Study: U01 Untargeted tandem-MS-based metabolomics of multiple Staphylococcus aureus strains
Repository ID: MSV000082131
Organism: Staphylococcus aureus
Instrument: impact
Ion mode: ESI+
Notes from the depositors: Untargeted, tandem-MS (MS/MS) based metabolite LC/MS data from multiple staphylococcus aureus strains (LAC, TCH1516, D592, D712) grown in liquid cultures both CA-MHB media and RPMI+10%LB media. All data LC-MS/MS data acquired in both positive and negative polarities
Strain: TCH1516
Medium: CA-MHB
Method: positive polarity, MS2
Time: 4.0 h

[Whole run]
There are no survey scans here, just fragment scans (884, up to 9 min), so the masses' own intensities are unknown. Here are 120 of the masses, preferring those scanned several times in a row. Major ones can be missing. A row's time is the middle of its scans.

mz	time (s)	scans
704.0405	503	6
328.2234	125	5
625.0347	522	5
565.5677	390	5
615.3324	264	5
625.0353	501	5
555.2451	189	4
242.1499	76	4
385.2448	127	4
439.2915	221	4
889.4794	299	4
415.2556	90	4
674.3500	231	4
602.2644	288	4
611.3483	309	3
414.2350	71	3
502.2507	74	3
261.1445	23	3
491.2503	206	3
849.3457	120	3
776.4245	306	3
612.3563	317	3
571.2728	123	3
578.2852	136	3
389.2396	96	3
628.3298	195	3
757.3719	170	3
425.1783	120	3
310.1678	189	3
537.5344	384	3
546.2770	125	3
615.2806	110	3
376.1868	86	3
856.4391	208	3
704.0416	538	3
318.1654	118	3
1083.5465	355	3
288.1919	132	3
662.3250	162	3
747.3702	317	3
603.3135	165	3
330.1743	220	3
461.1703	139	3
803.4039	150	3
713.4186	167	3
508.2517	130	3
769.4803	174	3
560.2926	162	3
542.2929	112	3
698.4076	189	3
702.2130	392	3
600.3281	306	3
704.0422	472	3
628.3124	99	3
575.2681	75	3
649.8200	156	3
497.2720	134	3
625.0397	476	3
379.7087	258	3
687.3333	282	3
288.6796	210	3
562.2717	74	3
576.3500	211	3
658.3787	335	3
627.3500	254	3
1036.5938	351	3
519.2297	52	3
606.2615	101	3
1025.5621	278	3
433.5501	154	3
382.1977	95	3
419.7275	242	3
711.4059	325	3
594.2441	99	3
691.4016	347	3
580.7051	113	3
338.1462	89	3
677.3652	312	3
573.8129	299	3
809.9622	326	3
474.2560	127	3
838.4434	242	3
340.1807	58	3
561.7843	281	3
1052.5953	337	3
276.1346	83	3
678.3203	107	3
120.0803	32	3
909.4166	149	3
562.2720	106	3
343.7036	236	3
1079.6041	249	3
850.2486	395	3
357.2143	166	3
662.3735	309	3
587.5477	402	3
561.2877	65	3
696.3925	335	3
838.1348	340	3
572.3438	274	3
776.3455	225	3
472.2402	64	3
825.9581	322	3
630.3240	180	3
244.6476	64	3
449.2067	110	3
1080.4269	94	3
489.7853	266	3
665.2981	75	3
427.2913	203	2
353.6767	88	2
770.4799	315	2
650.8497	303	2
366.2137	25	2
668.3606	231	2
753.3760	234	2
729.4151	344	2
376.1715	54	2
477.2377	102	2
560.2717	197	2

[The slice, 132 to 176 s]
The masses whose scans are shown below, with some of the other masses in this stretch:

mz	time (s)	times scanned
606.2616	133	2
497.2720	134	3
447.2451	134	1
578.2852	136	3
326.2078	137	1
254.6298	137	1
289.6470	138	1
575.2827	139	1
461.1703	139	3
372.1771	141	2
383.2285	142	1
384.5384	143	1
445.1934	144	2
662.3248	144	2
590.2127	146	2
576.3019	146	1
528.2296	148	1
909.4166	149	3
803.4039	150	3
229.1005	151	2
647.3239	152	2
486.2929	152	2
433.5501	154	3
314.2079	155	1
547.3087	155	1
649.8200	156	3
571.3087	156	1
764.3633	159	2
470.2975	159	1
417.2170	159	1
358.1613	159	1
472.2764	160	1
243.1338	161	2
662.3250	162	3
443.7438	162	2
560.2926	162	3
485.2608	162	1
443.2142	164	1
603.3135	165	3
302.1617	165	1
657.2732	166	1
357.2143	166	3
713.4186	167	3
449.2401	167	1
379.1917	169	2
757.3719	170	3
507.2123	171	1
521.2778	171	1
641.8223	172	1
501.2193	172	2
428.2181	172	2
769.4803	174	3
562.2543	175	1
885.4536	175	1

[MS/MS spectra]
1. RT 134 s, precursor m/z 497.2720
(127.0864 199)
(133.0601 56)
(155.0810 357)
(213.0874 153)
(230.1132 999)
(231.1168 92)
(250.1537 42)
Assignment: Tentatively CCC(C)C(NC(=O)C1CCCN1C(=O)CN)C(=O)N1CCCC1C(=O)NC(CC(N)=O)C(=O)O or a related isomer (C22H36N6O7, [M+H]+). Class: Polypeptides.
Assigned peaks:
- 250.1537 C13H20N3O2+
- 230.1132 C9H16N3O4+
- 155.0810 C7H11N2O2+
- 133.0601 C4H9N2O3+
- 127.0864 C6H11N2O+

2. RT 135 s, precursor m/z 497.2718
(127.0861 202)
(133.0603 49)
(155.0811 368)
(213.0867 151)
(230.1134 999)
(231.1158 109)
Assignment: Tentatively CCC(C)C(NC(=O)C1CCCN1C(=O)CN)C(=O)N1CCCC1C(=O)NC(CC(N)=O)C(=O)O or a related isomer (C22H36N6O7, [M+H]+). Class: Polypeptides.
Assigned peaks:
- 230.1134 C9H16N3O4+
- 155.0811 C7H11N2O2+
- 133.0603 C4H9N2O3+
- 127.0861 C6H11N2O+

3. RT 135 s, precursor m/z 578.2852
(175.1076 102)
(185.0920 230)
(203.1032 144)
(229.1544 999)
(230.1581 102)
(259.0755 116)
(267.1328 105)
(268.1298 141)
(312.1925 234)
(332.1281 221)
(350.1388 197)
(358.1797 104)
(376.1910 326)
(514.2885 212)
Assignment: Ion C24H44N5O9S+, likely [M+H]+ of C24H43N5O9S; structure open.
Assigned peaks:
- 350.1388 C13H24N3O6S+
- 332.1281 C13H22N3O5S+
- 267.1328 C13H19N2O4+
- 229.1544 C11H21N2O3+
- 203.1032 C8H15N2O4+
- 185.0920 C8H13N2O3+
- 175.1076 C7H15N2O3+

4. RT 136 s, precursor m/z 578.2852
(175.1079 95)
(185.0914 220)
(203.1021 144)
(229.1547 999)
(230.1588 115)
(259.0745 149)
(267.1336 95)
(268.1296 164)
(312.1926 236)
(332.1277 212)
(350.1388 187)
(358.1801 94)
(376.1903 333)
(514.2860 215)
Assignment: Ion C24H44N5O9S+, likely [M+H]+ of C24H43N5O9S; structure open.
Assigned peaks:
- 350.1388 C13H24N3O6S+
- 332.1277 C13H22N3O5S+
- 267.1336 C13H19N2O4+
- 229.1547 C11H21N2O3+
- 203.1021 C8H15N2O4+
- 185.0914 C8H13N2O3+
- 175.1079 C7H15N2O3+

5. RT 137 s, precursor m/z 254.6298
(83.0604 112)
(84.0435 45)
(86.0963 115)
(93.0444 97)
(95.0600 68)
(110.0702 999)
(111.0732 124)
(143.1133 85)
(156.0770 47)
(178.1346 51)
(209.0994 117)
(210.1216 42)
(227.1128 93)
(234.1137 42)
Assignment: Not annotated.

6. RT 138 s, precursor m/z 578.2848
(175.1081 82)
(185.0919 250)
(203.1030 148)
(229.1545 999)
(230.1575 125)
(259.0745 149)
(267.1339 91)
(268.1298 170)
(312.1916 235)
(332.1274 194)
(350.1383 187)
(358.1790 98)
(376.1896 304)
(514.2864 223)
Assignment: Ion C24H44N5O9S+, likely [M+H]+ of C24H43N5O9S; structure open.
Assigned peaks:
- 350.1383 C13H24N3O6S+
- 332.1274 C13H22N3O5S+
- 229.1545 C11H21N2O3+
- 203.1030 C8H15N2O4+
- 185.0919 C8H13N2O3+
- 175.1081 C7H15N2O3+

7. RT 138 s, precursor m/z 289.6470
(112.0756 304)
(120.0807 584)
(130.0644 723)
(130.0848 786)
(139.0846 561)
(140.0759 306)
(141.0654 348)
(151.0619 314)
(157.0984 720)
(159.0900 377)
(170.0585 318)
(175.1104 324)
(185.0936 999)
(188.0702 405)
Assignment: No confident match or formula.

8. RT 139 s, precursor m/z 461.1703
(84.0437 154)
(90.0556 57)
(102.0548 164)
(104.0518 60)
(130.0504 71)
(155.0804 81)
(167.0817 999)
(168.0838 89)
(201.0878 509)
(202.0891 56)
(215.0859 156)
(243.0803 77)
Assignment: Ion formula probably C18H29N4O8S+.
Assigned peaks:
- 201.0878 C8H13N2O4+
- 167.0817 C8H11N2O2+
- 155.0804 C7H11N2O2+
- 130.0504 C5H8NO3+
- 104.0518 C4H10NS+
- 102.0548 C4H8NO2+
- 90.0556 C3H8NO2+
- 84.0437 C4H6NO+

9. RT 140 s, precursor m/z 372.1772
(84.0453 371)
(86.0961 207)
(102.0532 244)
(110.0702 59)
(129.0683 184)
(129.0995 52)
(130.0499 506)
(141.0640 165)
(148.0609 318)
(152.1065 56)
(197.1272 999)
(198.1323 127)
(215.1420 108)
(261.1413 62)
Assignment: Ion C16H26N3O7+, likely [M+H]+ of C16H25N3O7; structure open. Class: Polypeptides.
Assigned peaks:
- 261.1413 C11H21N2O5+
- 215.1420 C15H19O+
- 197.1272 C10H17N2O2+
- 152.1065 C9H14NO+
- 148.0609 C5H10NO4+
- 141.0640 C6H9N2O2+
- 130.0499 C5H8NO3+
- 129.0683 C10H9+
- 110.0702 C5H8N3+
- 102.0532 C4H8NO2+
- 86.0961 C5H12N+
- 84.0453 C4H6NO+
Candidates, with the chance of each:
- CC(C)CC(NC(=O)C1CCC(=O)N1)C(=O)NC(CCC(=O)O)C(=O)O as [M+H]+ (in silico) (15%)
- Glu-Leu-Glu, CC(C)CC(NC(=O)C(N)CCC(=O)O)C(=O)NC(CCC(=O)O)C(=O)O as [M+H-H2O]+ (10%)
- none of these (75%)

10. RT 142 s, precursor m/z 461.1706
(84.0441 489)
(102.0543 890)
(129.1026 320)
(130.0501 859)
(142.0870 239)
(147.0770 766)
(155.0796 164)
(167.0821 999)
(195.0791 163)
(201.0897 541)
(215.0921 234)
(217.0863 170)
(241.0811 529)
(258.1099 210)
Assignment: Ion C18H29N4O8S+, likely [M+H]+ of C18H28N4O8S; structure open. This scan alone may not settle the call.
Assigned peaks:
- 241.0811 C10H13N2O5+
- 217.0863 C13H13O3+
- 201.0897 C13H13O2+
- 167.0821 C8H11N2O2+
- 155.0796 C7H11N2O2+
- 147.0770 C5H11N2O3+
- 142.0870 C7H12NO2+
- 130.0501 C5H8NO3+
- 129.1026 C6H13N2O+
- 102.0543 C4H8NO2+
- 84.0441 C4H6NO+
Candidates for C18H28N4O8S [M+H]+, with the chance of each:
- CSCCC(NC(=O)C1CCC(=O)N1)C(=O)NC(CCC(=O)O)C(=O)NC(C)C(=O)O (in silico) (11%)
- none of these (89%)

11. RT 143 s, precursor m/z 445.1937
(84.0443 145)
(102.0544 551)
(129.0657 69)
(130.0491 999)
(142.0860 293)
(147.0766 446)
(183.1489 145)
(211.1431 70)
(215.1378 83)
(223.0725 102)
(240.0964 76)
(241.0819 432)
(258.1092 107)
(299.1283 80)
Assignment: Low-mass fragments fit 102.0544 C4H8NO2+, 84.0443 C4H6NO+.

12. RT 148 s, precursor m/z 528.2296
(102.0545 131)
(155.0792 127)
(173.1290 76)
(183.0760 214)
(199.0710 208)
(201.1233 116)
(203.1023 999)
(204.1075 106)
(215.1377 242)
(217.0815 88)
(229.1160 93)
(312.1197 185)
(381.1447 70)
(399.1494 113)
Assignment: Ion formula probably C22H34N5O10+. This scan alone may not settle the call.
Assigned peaks:
- 399.1494 C16H23N4O8+
- 381.1447 C21H21N2O5+
- 312.1197 C13H18N3O6+
- 217.0815 C8H13N2O5+
- 215.1377 C10H19N2O3+
- 203.1023 C8H15N2O4+
- 201.1233 C9H17N2O3+
- 199.0710 C8H11N2O4+
- 183.0760 C8H11N2O3+
- 173.1290 C8H17N2O2+
- 102.0545 C4H8NO2+

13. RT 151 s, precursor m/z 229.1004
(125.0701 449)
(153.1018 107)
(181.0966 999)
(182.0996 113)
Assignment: Tentatively cyclo(methionylpropyl), CSCCC1NC(=O)C2CCCN2C1=O or a related isomer (C10H16N2O2S, [M+H]+).
Assigned peaks:
- 181.0966 C9H13N2O2+
- 153.1018 C8H13N2O+
- 125.0701 C6H9N2O+

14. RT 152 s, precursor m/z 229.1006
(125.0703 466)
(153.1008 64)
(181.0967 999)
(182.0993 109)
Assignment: Tentatively cyclo(methionylpropyl), CSCCC1NC(=O)C2CCCN2C1=O or a related isomer (C10H16N2O2S, [M+H]+).
Assigned peaks:
- 181.0967 C9H13N2O2+
- 153.1008 C8H13N2O+
- 125.0703 C6H9N2O+

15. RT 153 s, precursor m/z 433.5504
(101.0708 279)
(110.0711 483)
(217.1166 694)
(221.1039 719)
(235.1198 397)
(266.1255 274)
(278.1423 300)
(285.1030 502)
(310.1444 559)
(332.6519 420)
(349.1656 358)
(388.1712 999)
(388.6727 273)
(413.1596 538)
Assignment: Low-mass fragments fit 101.0708 C4H9N2O+.

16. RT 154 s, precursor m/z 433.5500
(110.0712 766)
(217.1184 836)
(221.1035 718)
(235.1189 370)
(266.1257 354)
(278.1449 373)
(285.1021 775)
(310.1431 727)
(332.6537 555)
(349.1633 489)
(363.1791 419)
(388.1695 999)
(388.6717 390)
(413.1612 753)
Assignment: No annotation.

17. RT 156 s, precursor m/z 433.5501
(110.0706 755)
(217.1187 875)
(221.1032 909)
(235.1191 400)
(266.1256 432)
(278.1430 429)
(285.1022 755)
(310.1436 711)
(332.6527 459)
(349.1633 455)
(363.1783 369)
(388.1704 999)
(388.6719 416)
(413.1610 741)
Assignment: Not annotated.

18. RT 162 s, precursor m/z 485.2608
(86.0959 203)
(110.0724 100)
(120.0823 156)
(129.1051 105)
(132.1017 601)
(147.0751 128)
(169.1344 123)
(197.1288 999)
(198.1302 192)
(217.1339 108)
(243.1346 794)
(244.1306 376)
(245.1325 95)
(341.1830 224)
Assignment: The ion is C22H37N4O8+. This scan alone may not settle the call.
Assigned peaks:
- 243.1346 C11H19N2O4+
- 217.1339 C13H17N2O+
- 197.1288 C10H17N2O2+
- 147.0751 C5H11N2O3+
- 132.1017 C6H14NO2+
- 86.0959 C5H12N+

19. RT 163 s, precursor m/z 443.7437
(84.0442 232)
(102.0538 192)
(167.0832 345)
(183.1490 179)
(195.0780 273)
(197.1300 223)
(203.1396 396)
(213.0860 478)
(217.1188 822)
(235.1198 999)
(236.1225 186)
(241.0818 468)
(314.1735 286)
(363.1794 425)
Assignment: Low-mass fragments fit 102.0538 C4H8NO2+, 84.0442 C4H6NO+. Possible markers: 84.0442 (glutamate or glutamine fragment).

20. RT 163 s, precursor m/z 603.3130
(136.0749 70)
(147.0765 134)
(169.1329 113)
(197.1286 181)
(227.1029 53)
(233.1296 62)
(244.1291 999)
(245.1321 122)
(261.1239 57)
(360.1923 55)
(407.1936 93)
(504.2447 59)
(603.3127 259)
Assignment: [M+H]+ of C29H42N6O8; probably CC(C)C(N)C(=O)N1CCCC1C(=O)NC(Cc1ccc(O)cc1)C(=O)N1CCCC1C(=O)NC(CCC(N)=O)C(=O)O or a near isomer. Class: Polypeptides.
Assigned peaks:
- 603.3127 precursor
- 504.2447 C24H34N5O7+
- 261.1239 C14H17N2O3+
- 244.1291 C10H18N3O4+
- 197.1286 C10H17N2O2+
- 169.1329 C9H17N2O+
- 147.0765 C5H11N2O3+
- 136.0749 C8H10NO+

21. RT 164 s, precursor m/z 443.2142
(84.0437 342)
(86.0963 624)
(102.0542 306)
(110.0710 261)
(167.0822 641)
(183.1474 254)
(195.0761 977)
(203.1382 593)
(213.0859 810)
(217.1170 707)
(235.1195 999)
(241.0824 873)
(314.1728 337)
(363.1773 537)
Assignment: Ion formula probably C19H31N4O8+.
Assigned peaks:
- 241.0824 C10H13N2O5+
- 217.1170 C9H17N2O4+
- 213.0859 C9H13N2O4+
- 203.1382 C9H19N2O3+
- 195.0761 C9H11N2O3+
- 183.1474 C10H19N2O+
- 167.0822 C8H11N2O2+
- 110.0710 C5H8N3+
- 102.0542 C4H8NO2+
- 86.0963 C5H12N+
- 84.0437 C4H6NO+

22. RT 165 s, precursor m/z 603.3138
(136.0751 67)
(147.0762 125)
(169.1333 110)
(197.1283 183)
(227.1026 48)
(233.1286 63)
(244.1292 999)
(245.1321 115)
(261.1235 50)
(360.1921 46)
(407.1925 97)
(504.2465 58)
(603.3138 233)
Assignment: [M+H]+ of C29H42N6O8; probably CC(C)C(N)C(=O)N1CCCC1C(=O)NC(Cc1ccc(O)cc1)C(=O)N1CCCC1C(=O)NC(CCC(N)=O)C(=O)O or a near isomer. Class: Polypeptides.
Assigned peaks:
- 603.3138 precursor
- 261.1235 C14H17N2O3+
- 244.1292 C10H18N3O4+
- 233.1286 C13H17N2O2+
- 197.1283 C10H17N2O2+
- 169.1333 C9H17N2O+
- 147.0762 C5H11N2O3+
- 136.0751 C8H10NO+

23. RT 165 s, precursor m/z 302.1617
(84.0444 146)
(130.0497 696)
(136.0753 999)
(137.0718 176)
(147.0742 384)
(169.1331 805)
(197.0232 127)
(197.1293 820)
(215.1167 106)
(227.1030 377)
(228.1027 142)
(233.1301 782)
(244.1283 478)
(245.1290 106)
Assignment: Low-mass fragments fit 130.0497 C5H8NO3+, 84.0444 C4H6NO+.

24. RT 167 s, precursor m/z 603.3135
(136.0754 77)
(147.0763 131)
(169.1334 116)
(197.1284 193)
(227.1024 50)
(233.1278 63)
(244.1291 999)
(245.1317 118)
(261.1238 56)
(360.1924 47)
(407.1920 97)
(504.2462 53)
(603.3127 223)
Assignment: [M+H]+ of C29H42N6O8; probably CC(C)C(N)C(=O)N1CCCC1C(=O)NC(Cc1ccc(O)cc1)C(=O)N1CCCC1C(=O)NC(CCC(N)=O)C(=O)O or a near isomer. Class: Polypeptides.
Assigned peaks:
- 603.3127 precursor
- 261.1238 C14H17N2O3+
- 244.1291 C10H18N3O4+
- 233.1278 C13H17N2O2+
- 197.1284 C10H17N2O2+
- 169.1334 C9H17N2O+
- 147.0763 C5H11N2O3+
- 136.0754 C8H10NO+

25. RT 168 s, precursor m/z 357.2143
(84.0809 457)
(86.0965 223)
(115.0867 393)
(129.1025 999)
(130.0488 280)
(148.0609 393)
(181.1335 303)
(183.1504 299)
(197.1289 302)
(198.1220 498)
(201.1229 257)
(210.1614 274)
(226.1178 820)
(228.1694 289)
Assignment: Ion formula probably C16H29N4O5+.
Assigned peaks:
- 228.1694 C11H22N3O2+
- 226.1178 C10H16N3O3+
- 201.1229 C9H17N2O3+
- 198.1220 C9H16N3O2+
- 197.1289 C10H17N2O2+
- 181.1335 C10H17N2O+
- 148.0609 C5H10NO4+
- 130.0488 C5H8NO3+
- 129.1025 C6H13N2O+
- 115.0867 C5H11N2O+
- 86.0965 C5H12N+
- 84.0809 C5H10N+

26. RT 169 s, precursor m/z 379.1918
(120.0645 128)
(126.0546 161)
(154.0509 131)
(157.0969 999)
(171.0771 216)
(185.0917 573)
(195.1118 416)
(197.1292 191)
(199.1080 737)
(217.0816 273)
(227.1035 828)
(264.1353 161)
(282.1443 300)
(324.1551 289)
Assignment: Ion formula probably C16H28N4NaO5+. Another ion of the same compound would help confirm this.
Assigned peaks:
- 324.1551 C15H22N3O5+
- 282.1443 C13H20N3O4+
- 195.1118 C10H15N2O2+
- 126.0546 C6H8NO2+
- 120.0645 C4H10NO3+

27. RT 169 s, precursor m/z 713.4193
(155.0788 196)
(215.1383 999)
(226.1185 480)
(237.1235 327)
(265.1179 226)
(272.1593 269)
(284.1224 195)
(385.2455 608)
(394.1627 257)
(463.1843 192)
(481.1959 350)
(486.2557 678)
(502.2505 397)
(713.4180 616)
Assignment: Ion C32H57N8O10+, likely [M+H]+ of C32H56N8O10; structure open.
Assigned peaks:
- 713.4180 precursor
- 502.2505 C21H36N5O9+
- 486.2557 C21H36N5O8+
- 481.1959 C15H29N8O10+
- 463.1843 C15H27N8O9+
- 394.1627 C18H24N3O7+
- 237.1235 C12H17N2O3+
- 226.1185 C10H16N3O3+
- 215.1383 C10H19N2O3+

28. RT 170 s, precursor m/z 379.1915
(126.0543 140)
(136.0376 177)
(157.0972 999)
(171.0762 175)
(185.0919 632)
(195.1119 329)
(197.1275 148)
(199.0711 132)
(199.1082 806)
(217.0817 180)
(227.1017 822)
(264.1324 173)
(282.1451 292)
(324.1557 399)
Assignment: Ion formula probably C16H28N4NaO5+. Another ion of the same compound would help confirm this.
Assigned peaks:
- 324.1557 C15H22N3O5+
- 197.1275 C10H17N2O2+
- 126.0543 C6H8NO2+

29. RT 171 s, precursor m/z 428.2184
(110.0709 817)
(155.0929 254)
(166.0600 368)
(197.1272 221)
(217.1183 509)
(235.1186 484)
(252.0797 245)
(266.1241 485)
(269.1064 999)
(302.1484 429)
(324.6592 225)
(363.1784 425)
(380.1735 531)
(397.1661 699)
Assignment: Unassigned.

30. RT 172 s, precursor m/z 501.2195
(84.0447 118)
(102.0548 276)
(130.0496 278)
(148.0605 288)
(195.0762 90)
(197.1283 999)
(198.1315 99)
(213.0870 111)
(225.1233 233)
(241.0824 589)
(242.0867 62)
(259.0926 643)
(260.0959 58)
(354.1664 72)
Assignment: Ion C21H33N4O10+, likely [M+H]+ of C21H32N4O10; structure open. Class: Polypeptides.
Assigned peaks:
- 354.1664 C16H24N3O6+
- 259.0926 C10H15N2O6+
- 241.0824 C10H13N2O5+
- 225.1233 C11H17N2O3+
- 213.0870 C9H13N2O4+
- 197.1283 C10H17N2O2+
- 195.0762 C9H11N2O3+
- 148.0605 C5H10NO4+
- 130.0496 C5H8NO3+
- 102.0548 C4H8NO2+
- 84.0447 C4H6NO+
Candidates for C21H32N4O10 [M+H]+, with the chance of each:
- CC(C)CC(NC(=O)C1CCC(=O)N1)C(=O)NC(CCC(=O)O)C(=O)NC(CCC(=O)O)C(=O)O (in silico) (8%)
- CCC(C)C(NC(=O)C1CCC(=O)N1)C(=O)NC(CCC(=O)O)C(=O)NC(CCC(=O)O)C(=O)O (in silico) (7%)
- none of these (85%)

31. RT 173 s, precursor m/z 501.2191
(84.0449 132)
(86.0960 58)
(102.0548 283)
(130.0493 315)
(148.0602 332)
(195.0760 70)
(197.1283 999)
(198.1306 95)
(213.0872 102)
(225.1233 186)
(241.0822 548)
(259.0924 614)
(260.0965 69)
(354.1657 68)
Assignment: Ion C21H33N4O10+, likely [M+H]+ of C21H32N4O10; structure open. Class: Polypeptides.
Assigned peaks:
- 354.1657 C16H24N3O6+
- 259.0924 C10H15N2O6+
- 241.0822 C10H13N2O5+
- 225.1233 C11H17N2O3+
- 213.0872 C9H13N2O4+
- 197.1283 C10H17N2O2+
- 195.0760 C9H11N2O3+
- 148.0602 C5H10NO4+
- 130.0493 C5H8NO3+
- 102.0548 C4H8NO2+
- 86.0960 C5H12N+
- 84.0449 C4H6NO+
Candidates for C21H32N4O10 [M+H]+, with the chance of each:
- CC(C)CC(NC(=O)C1CCC(=O)N1)C(=O)NC(CCC(=O)O)C(=O)NC(CCC(=O)O)C(=O)O (in silico) (8%)
- CCC(C)C(NC(=O)C1CCC(=O)N1)C(=O)NC(CCC(=O)O)C(=O)NC(CCC(=O)O)C(=O)O (in silico) (7%)
- none of these (85%)

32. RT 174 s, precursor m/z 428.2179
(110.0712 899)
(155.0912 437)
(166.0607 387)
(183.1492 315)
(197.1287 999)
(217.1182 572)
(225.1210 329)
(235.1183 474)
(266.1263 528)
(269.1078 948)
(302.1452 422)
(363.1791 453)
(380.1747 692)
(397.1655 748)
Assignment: Not annotated.

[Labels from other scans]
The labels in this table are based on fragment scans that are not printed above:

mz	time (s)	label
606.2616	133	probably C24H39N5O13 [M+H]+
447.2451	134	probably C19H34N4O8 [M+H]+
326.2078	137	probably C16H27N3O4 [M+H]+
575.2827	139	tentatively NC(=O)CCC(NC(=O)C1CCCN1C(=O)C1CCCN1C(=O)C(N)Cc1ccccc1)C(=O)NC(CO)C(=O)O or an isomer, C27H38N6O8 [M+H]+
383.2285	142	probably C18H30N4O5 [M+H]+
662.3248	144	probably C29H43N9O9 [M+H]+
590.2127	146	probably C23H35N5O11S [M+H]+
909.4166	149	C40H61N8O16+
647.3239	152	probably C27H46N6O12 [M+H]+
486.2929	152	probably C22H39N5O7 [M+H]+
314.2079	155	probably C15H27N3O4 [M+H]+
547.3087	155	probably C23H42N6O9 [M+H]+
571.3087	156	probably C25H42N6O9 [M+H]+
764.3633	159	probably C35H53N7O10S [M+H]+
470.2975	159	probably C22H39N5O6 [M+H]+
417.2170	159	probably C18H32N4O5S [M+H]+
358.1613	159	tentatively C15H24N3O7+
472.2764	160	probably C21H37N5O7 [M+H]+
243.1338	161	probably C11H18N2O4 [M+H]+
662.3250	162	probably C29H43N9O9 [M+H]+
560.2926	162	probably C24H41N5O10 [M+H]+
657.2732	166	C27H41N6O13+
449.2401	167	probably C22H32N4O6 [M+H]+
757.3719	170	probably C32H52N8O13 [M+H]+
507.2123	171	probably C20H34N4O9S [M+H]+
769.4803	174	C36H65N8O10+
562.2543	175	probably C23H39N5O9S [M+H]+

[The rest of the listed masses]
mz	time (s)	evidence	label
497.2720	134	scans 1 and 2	tentatively CCC(C)C(NC(=O)C1CCCN1C(=O)CN)C(=O)N1CCCC1C(=O)NC(CC(N)=O)C(=O)O or an isomer, C22H36N6O7 [M+H]+
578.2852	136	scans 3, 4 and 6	probably C24H43N5O9S [M+H]+
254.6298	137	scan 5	not assigned
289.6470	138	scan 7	not assigned
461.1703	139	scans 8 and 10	probably C18H28N4O8S [M+H]+
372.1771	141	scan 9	probably C16H25N3O7 [M+H]+
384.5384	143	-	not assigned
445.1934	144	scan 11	not assigned
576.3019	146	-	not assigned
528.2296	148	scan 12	tentatively C22H34N5O10+
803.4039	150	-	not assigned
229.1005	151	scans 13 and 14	tentatively cyclo(methionylpropyl) or an isomer, C10H16N2O2S [M+H]+
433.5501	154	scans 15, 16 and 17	not assigned
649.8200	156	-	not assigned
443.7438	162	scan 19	not assigned
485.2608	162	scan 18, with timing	probably [2M+H]+ of the molecule that gives 243.1338 (C11H18N2O4)
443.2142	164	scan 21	tentatively C19H31N4O8+
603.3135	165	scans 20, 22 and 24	likely CC(C)C(N)C(=O)N1CCCC1C(=O)NC(Cc1ccc(O)cc1)C(=O)N1CCCC1C(=O)NC(CCC(N)=O)C(=O)O or an isomer, C29H42N6O8 [M+H]+
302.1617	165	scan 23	not assigned
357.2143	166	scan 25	tentatively C16H29N4O5+
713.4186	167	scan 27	probably C32H56N8O10 [M+H]+
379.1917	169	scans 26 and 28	tentatively C16H28N4NaO5+
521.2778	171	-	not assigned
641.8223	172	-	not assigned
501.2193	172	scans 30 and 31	probably C21H32N4O10 [M+H]+
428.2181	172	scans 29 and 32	not assigned
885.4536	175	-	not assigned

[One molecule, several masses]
- At 161 s, 2 masses probably come from one molecule, C11H18N2O4: 243.1338 [M+H]+ and 485.2608 [2M+H]+.